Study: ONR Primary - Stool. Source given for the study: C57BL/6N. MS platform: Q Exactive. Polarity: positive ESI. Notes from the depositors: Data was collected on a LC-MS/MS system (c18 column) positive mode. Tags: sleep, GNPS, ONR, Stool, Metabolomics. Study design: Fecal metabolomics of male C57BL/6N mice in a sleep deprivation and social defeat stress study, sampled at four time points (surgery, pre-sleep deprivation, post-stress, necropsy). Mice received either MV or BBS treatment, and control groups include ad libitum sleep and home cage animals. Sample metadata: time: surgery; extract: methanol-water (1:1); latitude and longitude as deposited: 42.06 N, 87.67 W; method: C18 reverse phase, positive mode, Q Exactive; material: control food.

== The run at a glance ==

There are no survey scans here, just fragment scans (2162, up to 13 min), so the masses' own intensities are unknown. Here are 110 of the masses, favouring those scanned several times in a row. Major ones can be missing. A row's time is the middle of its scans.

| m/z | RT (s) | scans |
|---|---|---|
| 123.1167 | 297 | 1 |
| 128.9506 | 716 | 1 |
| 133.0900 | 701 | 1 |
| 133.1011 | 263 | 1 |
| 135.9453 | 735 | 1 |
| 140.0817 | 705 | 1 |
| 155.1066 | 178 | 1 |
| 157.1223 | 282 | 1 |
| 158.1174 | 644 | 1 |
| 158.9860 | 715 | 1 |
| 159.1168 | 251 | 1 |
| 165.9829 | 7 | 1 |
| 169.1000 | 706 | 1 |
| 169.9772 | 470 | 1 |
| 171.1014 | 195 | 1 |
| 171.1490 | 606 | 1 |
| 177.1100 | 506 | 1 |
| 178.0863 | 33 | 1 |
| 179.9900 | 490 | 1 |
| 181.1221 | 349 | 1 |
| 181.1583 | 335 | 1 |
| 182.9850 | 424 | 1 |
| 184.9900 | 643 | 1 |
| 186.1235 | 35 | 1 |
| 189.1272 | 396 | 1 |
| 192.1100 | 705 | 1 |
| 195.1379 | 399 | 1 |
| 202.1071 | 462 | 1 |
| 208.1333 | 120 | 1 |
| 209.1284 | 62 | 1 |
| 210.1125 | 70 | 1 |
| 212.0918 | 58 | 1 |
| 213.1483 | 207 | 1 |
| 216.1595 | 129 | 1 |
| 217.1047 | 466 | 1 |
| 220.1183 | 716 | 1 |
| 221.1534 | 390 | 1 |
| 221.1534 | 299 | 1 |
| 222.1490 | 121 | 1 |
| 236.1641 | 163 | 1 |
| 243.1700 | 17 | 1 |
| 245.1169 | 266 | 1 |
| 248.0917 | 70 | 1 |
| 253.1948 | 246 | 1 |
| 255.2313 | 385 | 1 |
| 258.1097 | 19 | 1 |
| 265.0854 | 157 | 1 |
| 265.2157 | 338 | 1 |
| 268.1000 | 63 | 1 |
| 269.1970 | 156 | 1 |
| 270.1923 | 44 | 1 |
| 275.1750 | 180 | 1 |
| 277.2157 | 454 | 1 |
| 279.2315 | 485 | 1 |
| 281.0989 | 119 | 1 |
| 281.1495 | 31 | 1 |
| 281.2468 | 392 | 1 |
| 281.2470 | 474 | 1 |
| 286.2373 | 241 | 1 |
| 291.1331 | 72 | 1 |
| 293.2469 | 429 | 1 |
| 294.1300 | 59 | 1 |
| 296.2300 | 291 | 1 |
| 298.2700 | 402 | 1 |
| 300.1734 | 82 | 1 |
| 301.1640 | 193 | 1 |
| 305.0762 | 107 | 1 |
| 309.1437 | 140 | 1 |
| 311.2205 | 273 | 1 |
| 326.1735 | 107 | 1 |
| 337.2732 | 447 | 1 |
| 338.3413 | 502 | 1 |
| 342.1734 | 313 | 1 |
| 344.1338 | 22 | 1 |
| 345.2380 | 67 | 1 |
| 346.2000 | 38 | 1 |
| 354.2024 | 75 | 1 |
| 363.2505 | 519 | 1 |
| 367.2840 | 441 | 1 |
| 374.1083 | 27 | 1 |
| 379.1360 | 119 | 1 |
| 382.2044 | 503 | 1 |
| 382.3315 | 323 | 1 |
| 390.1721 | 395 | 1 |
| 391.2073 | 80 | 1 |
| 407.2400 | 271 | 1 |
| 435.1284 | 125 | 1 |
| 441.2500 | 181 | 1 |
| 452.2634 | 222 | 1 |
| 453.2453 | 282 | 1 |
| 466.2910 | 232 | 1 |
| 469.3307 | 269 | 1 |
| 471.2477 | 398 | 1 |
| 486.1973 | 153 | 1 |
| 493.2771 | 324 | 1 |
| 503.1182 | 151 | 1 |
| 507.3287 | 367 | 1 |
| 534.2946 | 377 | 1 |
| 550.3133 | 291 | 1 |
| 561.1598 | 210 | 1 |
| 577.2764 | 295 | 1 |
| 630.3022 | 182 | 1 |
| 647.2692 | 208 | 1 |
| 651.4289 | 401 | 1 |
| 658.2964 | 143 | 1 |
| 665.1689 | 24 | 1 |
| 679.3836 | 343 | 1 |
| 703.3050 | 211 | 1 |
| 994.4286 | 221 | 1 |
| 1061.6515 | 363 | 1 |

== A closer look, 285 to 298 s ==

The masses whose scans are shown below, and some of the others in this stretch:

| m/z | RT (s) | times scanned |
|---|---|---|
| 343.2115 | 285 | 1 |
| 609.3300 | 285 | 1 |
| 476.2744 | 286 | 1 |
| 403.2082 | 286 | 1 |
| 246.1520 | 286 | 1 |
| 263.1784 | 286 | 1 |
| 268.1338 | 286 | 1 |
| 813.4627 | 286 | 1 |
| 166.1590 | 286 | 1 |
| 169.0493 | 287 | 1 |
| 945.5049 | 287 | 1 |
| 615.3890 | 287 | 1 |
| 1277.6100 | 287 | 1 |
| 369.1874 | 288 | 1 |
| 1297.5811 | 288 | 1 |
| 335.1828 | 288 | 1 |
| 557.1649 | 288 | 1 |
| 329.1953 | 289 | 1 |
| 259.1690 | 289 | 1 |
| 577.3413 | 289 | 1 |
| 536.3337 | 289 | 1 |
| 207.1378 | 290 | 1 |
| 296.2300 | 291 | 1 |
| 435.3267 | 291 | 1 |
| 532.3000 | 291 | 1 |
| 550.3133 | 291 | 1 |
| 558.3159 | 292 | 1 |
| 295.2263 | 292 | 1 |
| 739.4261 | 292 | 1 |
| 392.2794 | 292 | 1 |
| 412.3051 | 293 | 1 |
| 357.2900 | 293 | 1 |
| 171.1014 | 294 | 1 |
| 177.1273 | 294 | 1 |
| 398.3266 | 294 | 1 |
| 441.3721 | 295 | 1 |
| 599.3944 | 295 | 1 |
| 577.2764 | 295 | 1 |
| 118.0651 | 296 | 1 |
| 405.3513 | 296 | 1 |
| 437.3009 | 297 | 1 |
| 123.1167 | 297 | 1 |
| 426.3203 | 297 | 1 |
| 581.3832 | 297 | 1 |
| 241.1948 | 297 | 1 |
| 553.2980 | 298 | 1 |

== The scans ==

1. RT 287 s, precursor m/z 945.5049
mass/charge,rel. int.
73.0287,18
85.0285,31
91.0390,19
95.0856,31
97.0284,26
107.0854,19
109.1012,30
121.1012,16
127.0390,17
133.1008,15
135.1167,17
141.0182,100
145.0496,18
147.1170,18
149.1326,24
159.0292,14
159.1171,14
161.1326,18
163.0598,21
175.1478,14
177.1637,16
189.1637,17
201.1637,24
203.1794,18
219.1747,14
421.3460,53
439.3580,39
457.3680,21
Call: By mass alone: 161.1326 C12H17+, 159.1171 C12H15+, 149.1326 C11H17+, 147.1170 C11H15+, 145.0496 C6H9O4+, 141.0182 C6H5O4+, 135.1167 C10H15+, 133.1008 C10H13+, 127.0390 C6H7O3+, 121.1012 C9H13+, 109.1012 C8H13+, 107.0854 C8H11+, 97.0284 C5H5O2+, 95.0856 C7H11+, 91.0390 C3H7O3+, 85.0285 C4H5O2+, 73.0287 C3H5O2+. No confident formula. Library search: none.

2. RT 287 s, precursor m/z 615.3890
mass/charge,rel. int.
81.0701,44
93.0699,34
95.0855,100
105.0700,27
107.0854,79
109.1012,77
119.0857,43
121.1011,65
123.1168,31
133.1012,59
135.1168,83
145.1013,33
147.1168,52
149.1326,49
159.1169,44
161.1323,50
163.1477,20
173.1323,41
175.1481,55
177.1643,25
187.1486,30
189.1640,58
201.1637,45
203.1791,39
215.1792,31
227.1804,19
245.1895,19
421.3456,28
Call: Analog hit: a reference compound | CC(=O)OCC1(C)C(OC(C)=O)CCC2(C)CC3CCC4C(=CC(=O)C5C(C)(C)C(OC(C)=O)CCC45C)CC3(C)CC21 | [M+H]+ | delta +15.9949 | +O. Formula C36H54O8, [M+H]+. Reads as an extra oxygen (hydroxylated or oxidized form).
Peaks: 81.0701 = C6H9+ | 93.0699 = C7H9+ | 95.0855 = C7H11+ | 105.0700 = C8H9+ | 107.0854 = C8H11+ | 109.1012 = C8H13+ | 119.0857 = C9H11+ | 121.1011 = C9H13+ | 123.1168 = C9H15+ | 133.1012 = C10H13+ | 135.1168 = C10H15+ | 145.1013 = C11H13+ | 147.1168 = C11H15+ | 149.1326 = C11H17+ | 159.1169 = C12H15+ | 161.1323 = C12H17+ | 163.1477 = C12H19+ | 173.1323 = C13H17+ | 175.1481 = C13H19+ | 177.1643 = C13H21+ | 187.1486 = C14H19+ | 189.1640 = C14H21+ | 201.1637 = C15H21+ | 203.1791 = C15H23+ | 215.1792 = C16H23+ | 245.1895 = C17H25O+ | 421.3456 = C30H45O+ (C6H10O7 lost)

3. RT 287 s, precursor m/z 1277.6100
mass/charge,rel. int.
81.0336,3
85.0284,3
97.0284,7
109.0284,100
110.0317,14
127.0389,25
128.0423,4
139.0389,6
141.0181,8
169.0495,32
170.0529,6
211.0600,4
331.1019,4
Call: The ion is C61H95O28+. The selected precursor is its M+2 isotope peak. Estimated probability 0.90.

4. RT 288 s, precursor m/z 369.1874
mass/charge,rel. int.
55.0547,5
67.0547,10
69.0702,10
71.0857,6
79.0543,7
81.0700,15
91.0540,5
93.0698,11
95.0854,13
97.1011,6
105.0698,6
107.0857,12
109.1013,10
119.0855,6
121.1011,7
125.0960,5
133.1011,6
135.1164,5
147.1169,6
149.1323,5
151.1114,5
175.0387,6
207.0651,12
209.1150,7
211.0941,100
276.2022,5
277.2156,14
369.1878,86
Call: Ion formula probably C17H30NaO7+. The call may need more than this one scan. Estimated probability 0.56.
Peaks: 55.0547 = C4H7+ | 67.0547 = C5H7+ | 69.0702 = C5H9+ | 71.0857 = C5H11+ | 79.0543 = C6H7+ | 81.0700 = C6H9+ | 91.0540 = C7H7+ | 93.0698 = C7H9+ | 95.0854 = C7H11+ | 97.1011 = C7H13+ | 105.0698 = C8H9+ | 107.0857 = C8H11+ | 109.1013 = C8H13+ | 119.0855 = C9H11+ | 121.1011 = C9H13+ | 125.0960 = C8H13O+ | 133.1011 = C10H13+ | 135.1164 = C10H15+ | 147.1169 = C11H15+ | 149.1323 = C11H17+ | 151.1114 = C10H15O+ | 175.0387 = C10H7O3+ | 209.1150 = C10H18NaO3+ (C7H12O4 lost) | 211.0941 = C9H16NaO4+ (C8H14O3 lost) | 369.1878 = C17H30NaO7+ precursor

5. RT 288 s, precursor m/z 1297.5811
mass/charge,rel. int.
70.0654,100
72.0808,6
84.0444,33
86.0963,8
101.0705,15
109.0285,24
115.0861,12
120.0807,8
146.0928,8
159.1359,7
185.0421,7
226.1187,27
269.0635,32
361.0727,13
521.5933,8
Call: By mass alone: 120.0807 C8H10N+, 115.0861 C5H11N2O+, 109.0285 C6H5O2+, 101.0705 C4H9N2O+, 86.0963 C5H12N+, 84.0444 C4H6NO+, 72.0808 C4H10N+, 70.0654 C4H8N+. No confident formula. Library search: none.

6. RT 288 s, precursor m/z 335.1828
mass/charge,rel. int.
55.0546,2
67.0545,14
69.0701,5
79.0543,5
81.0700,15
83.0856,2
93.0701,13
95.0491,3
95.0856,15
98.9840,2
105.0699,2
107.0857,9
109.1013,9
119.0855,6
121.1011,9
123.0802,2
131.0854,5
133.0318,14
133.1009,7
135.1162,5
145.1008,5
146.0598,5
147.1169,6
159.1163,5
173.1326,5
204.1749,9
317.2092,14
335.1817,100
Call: Ion C17H28NaO5+, likely [M+Na]+ of C17H28O5; structure open. This scan alone may not settle the call. Estimated probability 0.71.
Peaks: 55.0546 = C4H7+ | 67.0545 = C5H7+ | 69.0701 = C5H9+ | 79.0543 = C6H7+ | 81.0700 = C6H9+ | 83.0856 = C6H11+ | 93.0701 = C7H9+ | 95.0491 = C6H7O+ | 95.0856 = C7H11+ | 105.0699 = C8H9+ | 107.0857 = C8H11+ | 109.1013 = C8H13+ | 119.0855 = C9H11+ | 121.1011 = C9H13+ | 123.0802 = C8H11O+ | 131.0854 = C10H11+ | 133.1009 = C10H13+ | 135.1162 = C10H15+ | 145.1008 = C11H13+ | 147.1169 = C11H15+ (C6H13NaO5 lost) | 159.1163 = C12H15+ | 173.1326 = C13H17+ | 335.1817 = C17H28NaO5+ precursor

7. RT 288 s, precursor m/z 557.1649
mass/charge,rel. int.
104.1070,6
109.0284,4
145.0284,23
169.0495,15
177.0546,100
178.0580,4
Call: The ion is C28H29O12+. Estimated probability 0.91.
Peaks: 145.0284 = C9H5O2+ | 169.0495 = C8H9O4+ | 177.0546 = C10H9O3+

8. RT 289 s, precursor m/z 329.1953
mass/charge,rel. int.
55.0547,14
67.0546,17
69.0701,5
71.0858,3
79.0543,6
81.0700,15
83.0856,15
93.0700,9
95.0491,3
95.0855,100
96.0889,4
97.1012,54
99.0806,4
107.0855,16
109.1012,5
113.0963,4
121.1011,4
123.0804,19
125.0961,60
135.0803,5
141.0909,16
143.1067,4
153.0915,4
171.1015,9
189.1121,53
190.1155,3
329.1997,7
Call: Ion C17H29O6+, likely [M+H]+ of C17H28O6; structure open. Estimated probability 0.80.
Peaks: 55.0547 = C4H7+ | 67.0546 = C5H7+ | 69.0701 = C5H9+ | 79.0543 = C6H7+ | 81.0700 = C6H9+ | 83.0856 = C6H11+ | 93.0700 = C7H9+ | 95.0855 = C7H11+ | 97.1012 = C7H13+ | 107.0855 = C8H11+ | 109.1012 = C8H13+ | 113.0963 = C7H13O+ | 123.0804 = C8H11O+ | 125.0961 = C8H13O+ | 135.0803 = C9H11O+ (C8H18O5 lost) | 141.0909 = C8H13O2+ (C9H16O4 lost) | 143.1067 = C8H15O2+ (C9H14O4 lost) | 153.0915 = C9H13O2+ (C8H16O4 lost) | 171.1015 = C9H15O3+ (C8H14O3 lost) | 189.1121 = C9H17O4+ (C8H12O2 lost)

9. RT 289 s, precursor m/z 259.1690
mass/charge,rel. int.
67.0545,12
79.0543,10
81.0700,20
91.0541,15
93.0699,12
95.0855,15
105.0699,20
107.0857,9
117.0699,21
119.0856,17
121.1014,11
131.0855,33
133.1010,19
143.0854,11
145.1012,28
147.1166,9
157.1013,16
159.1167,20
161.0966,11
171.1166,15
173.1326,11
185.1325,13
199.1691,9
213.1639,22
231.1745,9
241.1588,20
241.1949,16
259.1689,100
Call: The ion is C17H23O2+. Estimated probability 1.00.
Peaks: 67.0545 = C5H7+ (C12H16O2 lost) | 79.0543 = C6H7+ (C11H16O2 lost) | 81.0700 = C6H9+ (C11H14O2 lost) | 91.0541 = C7H7+ (C10H16O2 lost) | 93.0699 = C7H9+ (C10H14O2 lost) | 95.0855 = C7H11+ (C10H12O2 lost) | 105.0699 = C8H9+ (C9H14O2 lost) | 107.0857 = C8H11+ (C9H12O2 lost) | 117.0699 = C9H9+ (C8H14O2 lost) | 119.0856 = C9H11+ (C8H12O2 lost) | 121.1014 = C9H13+ (C8H10O2 lost) | 131.0855 = C10H11+ (C7H12O2 lost) | 133.1010 = C10H13+ (C7H10O2 lost) | 143.0854 = C11H11+ (C6H12O2 lost) | 145.1012 = C11H13+ (C6H10O2 lost) | 147.1166 = C11H15+ (C6H8O2 lost) | 157.1013 = C12H13+ (C5H10O2 lost) | 159.1167 = C12H15+ (C5H8O2 lost) | 161.0966 = C11H13O+ (C6H10O lost) | 171.1166 = C13H15+ (C4H8O2 lost) | 173.1326 = C13H17+ (C4H6O2 lost) | 185.1325 = C14H17+ (C3H6O2 lost) | 213.1639 = C16H21+ (CH2O2 lost) | 231.1745 = C16H23O+ (CO lost) | 241.1588 = C17H21O+ (H2O lost) | 259.1689 = C17H23O2+ precursor

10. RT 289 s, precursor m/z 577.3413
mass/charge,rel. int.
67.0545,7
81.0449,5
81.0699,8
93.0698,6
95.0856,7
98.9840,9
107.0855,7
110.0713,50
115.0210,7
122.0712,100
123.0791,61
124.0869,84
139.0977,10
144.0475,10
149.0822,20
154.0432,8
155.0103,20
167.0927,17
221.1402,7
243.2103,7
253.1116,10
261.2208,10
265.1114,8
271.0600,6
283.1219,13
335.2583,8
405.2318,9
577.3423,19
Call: By mass alone: 167.0927 C7H11N4O+, 149.0822 C7H9N4+, 139.0977 C6H11N4+, 124.0869 C6H10N3+, 122.0712 C6H8N3+, 110.0713 C5H8N3+, 107.0855 C8H11+, 95.0856 C7H11+, 93.0698 C7H9+, 81.0699 C6H9+, 81.0449 C4H5N2+, 67.0545 C5H7+. Tentative formulas, best first: C30H49N4O5S+ 0.17. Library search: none.

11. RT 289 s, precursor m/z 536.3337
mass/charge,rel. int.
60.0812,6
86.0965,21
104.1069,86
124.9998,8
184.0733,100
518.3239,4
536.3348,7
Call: A weak lead: LPC 18:2;O, C26H50NO8P, [M+H]+. Estimated probability 0.95.
Peaks: 60.0812 = C3H10N+ | 86.0965 = C5H12N+ | 104.1069 = C5H14NO+ | 124.9998 = C2H6O4P+ | 184.0733 = C5H15NO4P+ | 536.3348 = C26H51NO8P+ precursor

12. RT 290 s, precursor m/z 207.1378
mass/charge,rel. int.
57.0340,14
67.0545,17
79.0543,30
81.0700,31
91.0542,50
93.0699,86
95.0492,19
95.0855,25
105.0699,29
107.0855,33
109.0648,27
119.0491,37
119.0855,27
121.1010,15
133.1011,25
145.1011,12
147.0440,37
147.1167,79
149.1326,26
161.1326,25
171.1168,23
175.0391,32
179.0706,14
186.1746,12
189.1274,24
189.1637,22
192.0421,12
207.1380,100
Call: The ion is C13H19O2+. Estimated probability 1.00.
Peaks: 57.0340 = C3H5O+ (C10H14O lost) | 67.0545 = C5H7+ (C8H12O2 lost) | 79.0543 = C6H7+ (C7H12O2 lost) | 81.0700 = C6H9+ (C7H10O2 lost) | 91.0542 = C7H7+ (C6H12O2 lost) | 93.0699 = C7H9+ (C6H10O2 lost) | 95.0492 = C6H7O+ (C7H12O lost) | 95.0855 = C7H11+ (C6H8O2 lost) | 105.0699 = C8H9+ (C5H10O2 lost) | 107.0855 = C8H11+ (C5H8O2 lost) | 109.0648 = C7H9O+ (C6H10O lost) | 119.0491 = C8H7O+ (C5H12O lost) | 119.0855 = C9H11+ (C4H8O2 lost) | 121.1010 = C9H13+ (C4H6O2 lost) | 133.1011 = C10H13+ (C3H6O2 lost) | 145.1011 = C11H13+ (C2H6O2 lost) | 147.1167 = C11H15+ (C2H4O2 lost) | 149.1326 = C11H17+ (C2H2O2 lost) | 161.1326 = C12H17+ (CH2O2 lost) | 171.1168 = C13H15+ (2 H2O lost) | 189.1274 = C13H17O+ (H2O lost) | 207.1380 = C13H19O2+ precursor

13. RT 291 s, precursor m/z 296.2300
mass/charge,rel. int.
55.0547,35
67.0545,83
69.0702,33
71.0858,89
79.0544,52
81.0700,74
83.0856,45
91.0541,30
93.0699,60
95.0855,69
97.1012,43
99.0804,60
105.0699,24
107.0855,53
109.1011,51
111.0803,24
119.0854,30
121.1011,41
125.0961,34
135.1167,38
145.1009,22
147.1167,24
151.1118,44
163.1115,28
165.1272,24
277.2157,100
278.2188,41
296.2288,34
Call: A weak lead: FA 18:3;O, C18H30O3, [M+H]+. The selected precursor is its M+1 isotope peak. Estimated probability 0.66.

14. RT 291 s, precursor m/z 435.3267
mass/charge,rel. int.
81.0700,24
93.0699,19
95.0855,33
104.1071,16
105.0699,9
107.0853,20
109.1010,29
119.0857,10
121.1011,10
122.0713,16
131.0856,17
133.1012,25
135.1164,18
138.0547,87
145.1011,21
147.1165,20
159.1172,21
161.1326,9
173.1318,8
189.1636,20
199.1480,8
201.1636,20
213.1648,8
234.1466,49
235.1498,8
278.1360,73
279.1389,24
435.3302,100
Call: By mass alone: 173.1318 C13H17+, 161.1326 C12H17+, 159.1172 C12H15+, 147.1165 C11H15+, 145.1011 C11H13+, 138.0547 C7H8NO2+, 135.1164 C10H15+, 133.1012 C10H13+, 131.0856 C10H11+, 122.0713 C6H8N3+, 121.1011 C9H13+, 119.0857 C9H11+, 109.1010 C8H13+, 107.0853 C8H11+, 105.0699 C8H9+, 104.1071 C5H14NO+, 95.0855 C7H11+, 93.0699 C7H9+, 81.0700 C6H9+. No confident formula. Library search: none.

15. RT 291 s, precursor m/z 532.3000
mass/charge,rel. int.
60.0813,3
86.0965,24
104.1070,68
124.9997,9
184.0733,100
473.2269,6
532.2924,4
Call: A weak lead: PC 18:3, C26H46NO8P, [M+H]+. Estimated probability 0.50.
Peaks: 86.0965 = C5H12N+ | 104.1070 = C5H14NO+ | 124.9997 = C2H6O4P+ | 184.0733 = C5H15NO4P+

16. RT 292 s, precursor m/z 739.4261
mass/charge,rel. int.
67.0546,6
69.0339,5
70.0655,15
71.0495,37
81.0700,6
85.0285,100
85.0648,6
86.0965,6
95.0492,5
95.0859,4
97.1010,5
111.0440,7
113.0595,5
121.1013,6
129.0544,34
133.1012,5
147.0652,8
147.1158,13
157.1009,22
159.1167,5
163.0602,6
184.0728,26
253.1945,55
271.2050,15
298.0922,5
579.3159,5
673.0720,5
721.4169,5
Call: By mass alone: 163.0602 C6H11O5+, 159.1167 C12H15+, 157.1009 C12H13+, 147.0652 C6H11O4+, 129.0544 C6H9O3+, 121.1013 C9H13+, 113.0595 C6H9O2+, 111.0440 C6H7O2+, 86.0965 C5H12N+, 85.0648 C5H9O+, 85.0285 C4H5O2+, 81.0700 C6H9+, 71.0495 C4H7O+, 70.0655 C4H8N+, 69.0339 C4H5O+, 67.0546 C5H7+. Tentative formulas, best first: C40H59N4O9+ 0.12. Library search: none.

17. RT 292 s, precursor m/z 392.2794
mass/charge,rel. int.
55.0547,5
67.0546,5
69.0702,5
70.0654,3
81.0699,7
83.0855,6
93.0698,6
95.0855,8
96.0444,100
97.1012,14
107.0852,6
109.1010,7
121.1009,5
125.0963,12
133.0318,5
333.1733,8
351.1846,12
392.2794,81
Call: Ion formula probably C23H38NO4+. Estimated probability 0.50.
Peaks: 55.0547 = C4H7+ | 67.0546 = C5H7+ | 69.0702 = C5H9+ | 81.0699 = C6H9+ | 83.0855 = C6H11+ | 93.0698 = C7H9+ | 95.0855 = C7H11+ | 96.0444 = C5H6NO+ | 97.1012 = C7H13+ | 107.0852 = C8H11+ | 109.1010 = C8H13+ | 121.1009 = C9H13+ | 125.0963 = C8H13O+ | 392.2794 = C23H38NO4+ precursor

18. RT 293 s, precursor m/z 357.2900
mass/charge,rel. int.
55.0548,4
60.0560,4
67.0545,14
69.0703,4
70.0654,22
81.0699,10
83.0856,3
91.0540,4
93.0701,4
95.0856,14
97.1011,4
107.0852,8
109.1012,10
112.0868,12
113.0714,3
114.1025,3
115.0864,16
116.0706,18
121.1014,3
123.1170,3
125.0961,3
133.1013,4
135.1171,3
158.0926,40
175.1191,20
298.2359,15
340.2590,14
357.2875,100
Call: By mass alone: 135.1171 C10H15+, 133.1013 C10H13+, 125.0961 C8H13O+, 123.1170 C9H15+, 121.1014 C9H13+, 116.0706 C5H10NO2+, 115.0864 C5H11N2O+, 114.1025 C5H12N3+, 113.0714 C5H9N2O+, 112.0868 C5H10N3+, 109.1012 C8H13+, 107.0852 C8H11+, 97.1011 C7H13+, 95.0856 C7H11+, 93.0701 C7H9+, 91.0540 C7H7+, 83.0856 C6H11+, 81.0699 C6H9+, 70.0654 C4H8N+, 69.0703 C5H9+, 67.0545 C5H7+, 55.0548 C4H7+. No confident formula. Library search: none.

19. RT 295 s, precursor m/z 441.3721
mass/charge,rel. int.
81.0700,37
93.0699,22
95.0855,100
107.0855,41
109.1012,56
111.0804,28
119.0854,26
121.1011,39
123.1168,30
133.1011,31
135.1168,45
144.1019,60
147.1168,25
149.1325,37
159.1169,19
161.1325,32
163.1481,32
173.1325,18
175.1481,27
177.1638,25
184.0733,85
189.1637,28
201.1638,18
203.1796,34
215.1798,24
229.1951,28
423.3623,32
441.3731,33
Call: Mass differences fit H2O to 423.3623. By mass alone: 173.1325 C13H17+, 163.1481 C12H19+, 161.1325 C12H17+, 159.1169 C12H15+, 149.1325 C11H17+, 147.1168 C11H15+, 144.1019 C7H14NO2+, 135.1168 C10H15+, 133.1011 C10H13+, 123.1168 C9H15+, 121.1011 C9H13+, 119.0854 C9H11+, 111.0804 C7H11O+, 109.1012 C8H13+, 107.0855 C8H11+, 95.0855 C7H11+, 93.0699 C7H9+, 81.0700 C6H9+. No confident formula. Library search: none.

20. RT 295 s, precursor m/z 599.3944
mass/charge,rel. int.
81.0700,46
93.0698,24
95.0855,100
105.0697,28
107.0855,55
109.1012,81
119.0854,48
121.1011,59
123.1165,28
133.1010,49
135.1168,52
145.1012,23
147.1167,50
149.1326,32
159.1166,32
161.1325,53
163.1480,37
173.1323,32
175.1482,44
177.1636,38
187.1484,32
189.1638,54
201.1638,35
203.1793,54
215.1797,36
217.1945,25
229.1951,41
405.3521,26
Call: Tentatively soyasapogenol B 3-O-beta-glucuronide, CC1(C)CC(O)C2(C)CCC3(C)C(=CCC4C5(C)CCC(OC6OC(C(=O)O)C(O)C(O)C6O)C(C)(CO)C5CCC43C)C2C1 or a related isomer (C36H58O9, [M+H-2H2O]+). Estimated probability 0.50.
Peaks: 81.0700 = C6H9+ | 93.0698 = C7H9+ | 95.0855 = C7H11+ | 105.0697 = C8H9+ | 107.0855 = C8H11+ | 109.1012 = C8H13+ | 119.0854 = C9H11+ | 121.1011 = C9H13+ | 123.1165 = C9H15+ | 133.1010 = C10H13+ | 135.1168 = C10H15+ | 145.1012 = C11H13+ | 147.1167 = C11H15+ | 149.1326 = C11H17+ | 159.1166 = C12H15+ | 161.1325 = C12H17+ | 163.1480 = C12H19+ | 173.1323 = C13H17+ | 175.1482 = C13H19+ | 177.1636 = C13H21+ | 187.1484 = C14H19+ | 189.1638 = C14H21+ | 201.1638 = C15H21+ | 203.1793 = C15H23+ | 215.1797 = C16H23+ | 217.1945 = C16H25+ | 229.1951 = C17H25+ | 405.3521 = C30H45+ (C6H10O7 lost)
Possible structures for C36H58O9 [M+H-2H2O]+ (probability): soyasapogenol B 3-O-beta-glucuronide, CC1(C)CC(O)C2(C)CCC3(C)C(=CCC4C5(C)CCC(OC6OC(C(=O)O)C(O)C(O)C6O)C(C)(CO)C5CCC43C)C2C1 24% | other 76%

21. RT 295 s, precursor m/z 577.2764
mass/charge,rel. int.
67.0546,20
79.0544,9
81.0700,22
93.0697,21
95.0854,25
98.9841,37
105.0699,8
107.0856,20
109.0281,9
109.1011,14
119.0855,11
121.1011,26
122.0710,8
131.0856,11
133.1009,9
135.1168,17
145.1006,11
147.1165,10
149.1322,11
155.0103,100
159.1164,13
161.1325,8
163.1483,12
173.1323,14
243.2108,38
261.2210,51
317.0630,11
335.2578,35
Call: Ion formula probably C27H46O11P+. Estimated probability 0.78.
Peaks: 67.0546 = C5H7+ | 79.0544 = C6H7+ | 81.0700 = C6H9+ | 93.0697 = C7H9+ | 95.0854 = C7H11+ | 98.9841 = H4O4P+ | 105.0699 = C8H9+ | 107.0856 = C8H11+ | 109.0281 = C6H5O2+ | 109.1011 = C8H13+ | 119.0855 = C9H11+ | 121.1011 = C9H13+ | 131.0856 = C10H11+ | 133.1009 = C10H13+ | 135.1168 = C10H15+ | 145.1006 = C11H13+ | 147.1165 = C11H15+ | 149.1322 = C11H17+ | 155.0103 = C3H8O5P+ | 159.1164 = C12H15+ | 161.1325 = C12H17+ | 163.1483 = C12H19+ | 173.1323 = C13H17+ | 243.2108 = C18H27+ | 261.2210 = C18H29O+ | 317.0630 = C9H18O10P+ | 335.2578 = C21H35O3+

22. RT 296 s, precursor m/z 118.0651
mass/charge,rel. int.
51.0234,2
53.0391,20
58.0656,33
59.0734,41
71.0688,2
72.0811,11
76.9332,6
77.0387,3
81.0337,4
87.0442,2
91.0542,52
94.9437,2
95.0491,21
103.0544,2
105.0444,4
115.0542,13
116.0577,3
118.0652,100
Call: The ion is C8H8N+.

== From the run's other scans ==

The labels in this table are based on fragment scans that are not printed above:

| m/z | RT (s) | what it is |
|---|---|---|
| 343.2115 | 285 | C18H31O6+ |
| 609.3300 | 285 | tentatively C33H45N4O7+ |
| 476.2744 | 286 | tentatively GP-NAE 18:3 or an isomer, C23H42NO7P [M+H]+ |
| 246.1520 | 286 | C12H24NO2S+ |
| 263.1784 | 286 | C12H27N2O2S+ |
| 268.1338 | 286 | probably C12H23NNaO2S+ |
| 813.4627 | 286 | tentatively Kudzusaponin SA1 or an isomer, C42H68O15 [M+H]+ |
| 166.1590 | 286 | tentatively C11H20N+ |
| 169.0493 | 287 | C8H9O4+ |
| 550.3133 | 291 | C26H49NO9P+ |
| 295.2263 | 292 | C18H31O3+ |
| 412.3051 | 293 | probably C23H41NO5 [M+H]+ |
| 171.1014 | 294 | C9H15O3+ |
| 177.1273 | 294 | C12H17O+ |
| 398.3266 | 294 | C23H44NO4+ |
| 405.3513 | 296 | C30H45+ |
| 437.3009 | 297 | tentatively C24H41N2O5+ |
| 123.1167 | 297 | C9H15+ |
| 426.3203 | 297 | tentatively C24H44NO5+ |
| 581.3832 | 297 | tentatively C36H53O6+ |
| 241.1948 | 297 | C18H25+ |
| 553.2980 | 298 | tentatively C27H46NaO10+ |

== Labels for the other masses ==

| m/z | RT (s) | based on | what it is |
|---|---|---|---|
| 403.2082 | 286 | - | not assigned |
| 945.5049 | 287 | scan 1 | not assigned |
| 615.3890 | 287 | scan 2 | probably C36H54O8 [M+H]+ |
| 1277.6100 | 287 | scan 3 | perhaps an isotope peak of C61H95O28+ |
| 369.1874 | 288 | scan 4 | tentatively C17H30NaO7+ |
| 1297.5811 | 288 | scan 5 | not assigned |
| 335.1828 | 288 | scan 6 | probably C17H28O5 [M+Na]+ |
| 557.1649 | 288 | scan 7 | C28H29O12+ |
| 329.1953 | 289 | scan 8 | probably C17H28O6 [M+H]+ |
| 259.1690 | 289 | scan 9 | C17H23O2+ |
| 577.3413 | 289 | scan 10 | not assigned |
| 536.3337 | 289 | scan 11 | tentatively LPC 18:2;O, C26H50NO8P [M+H]+ |
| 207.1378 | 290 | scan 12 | C13H19O2+ |
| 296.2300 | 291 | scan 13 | perhaps an isotope peak of C18H31O3+ |
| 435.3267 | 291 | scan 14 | not assigned |
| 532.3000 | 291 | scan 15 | tentatively PC 18:3, C26H46NO8P [M+H]+ |
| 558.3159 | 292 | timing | probably [M+Na]+ of the molecule that gives 536.3337 (tentatively LPC 18:2;O) |
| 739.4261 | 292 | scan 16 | not assigned |
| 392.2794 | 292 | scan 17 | tentatively C23H38NO4+ |
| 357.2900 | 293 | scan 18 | not assigned |
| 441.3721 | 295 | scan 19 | not assigned |
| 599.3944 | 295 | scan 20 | tentatively soyasapogenol B 3-O-beta-glucuronide or an isomer, C36H58O9 [M+H-2H2O]+ |
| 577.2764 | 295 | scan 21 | tentatively C27H46O11P+ |
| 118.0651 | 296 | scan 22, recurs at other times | probably C8H8N+ (perhaps background, or a peak's tail) |

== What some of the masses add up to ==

- At 289 s, 2 masses probably come from one molecule, tentatively LPC 18:2;O (C26H50NO8P): 536.3337 [M+H]+ and 558.3159 [M+Na]+.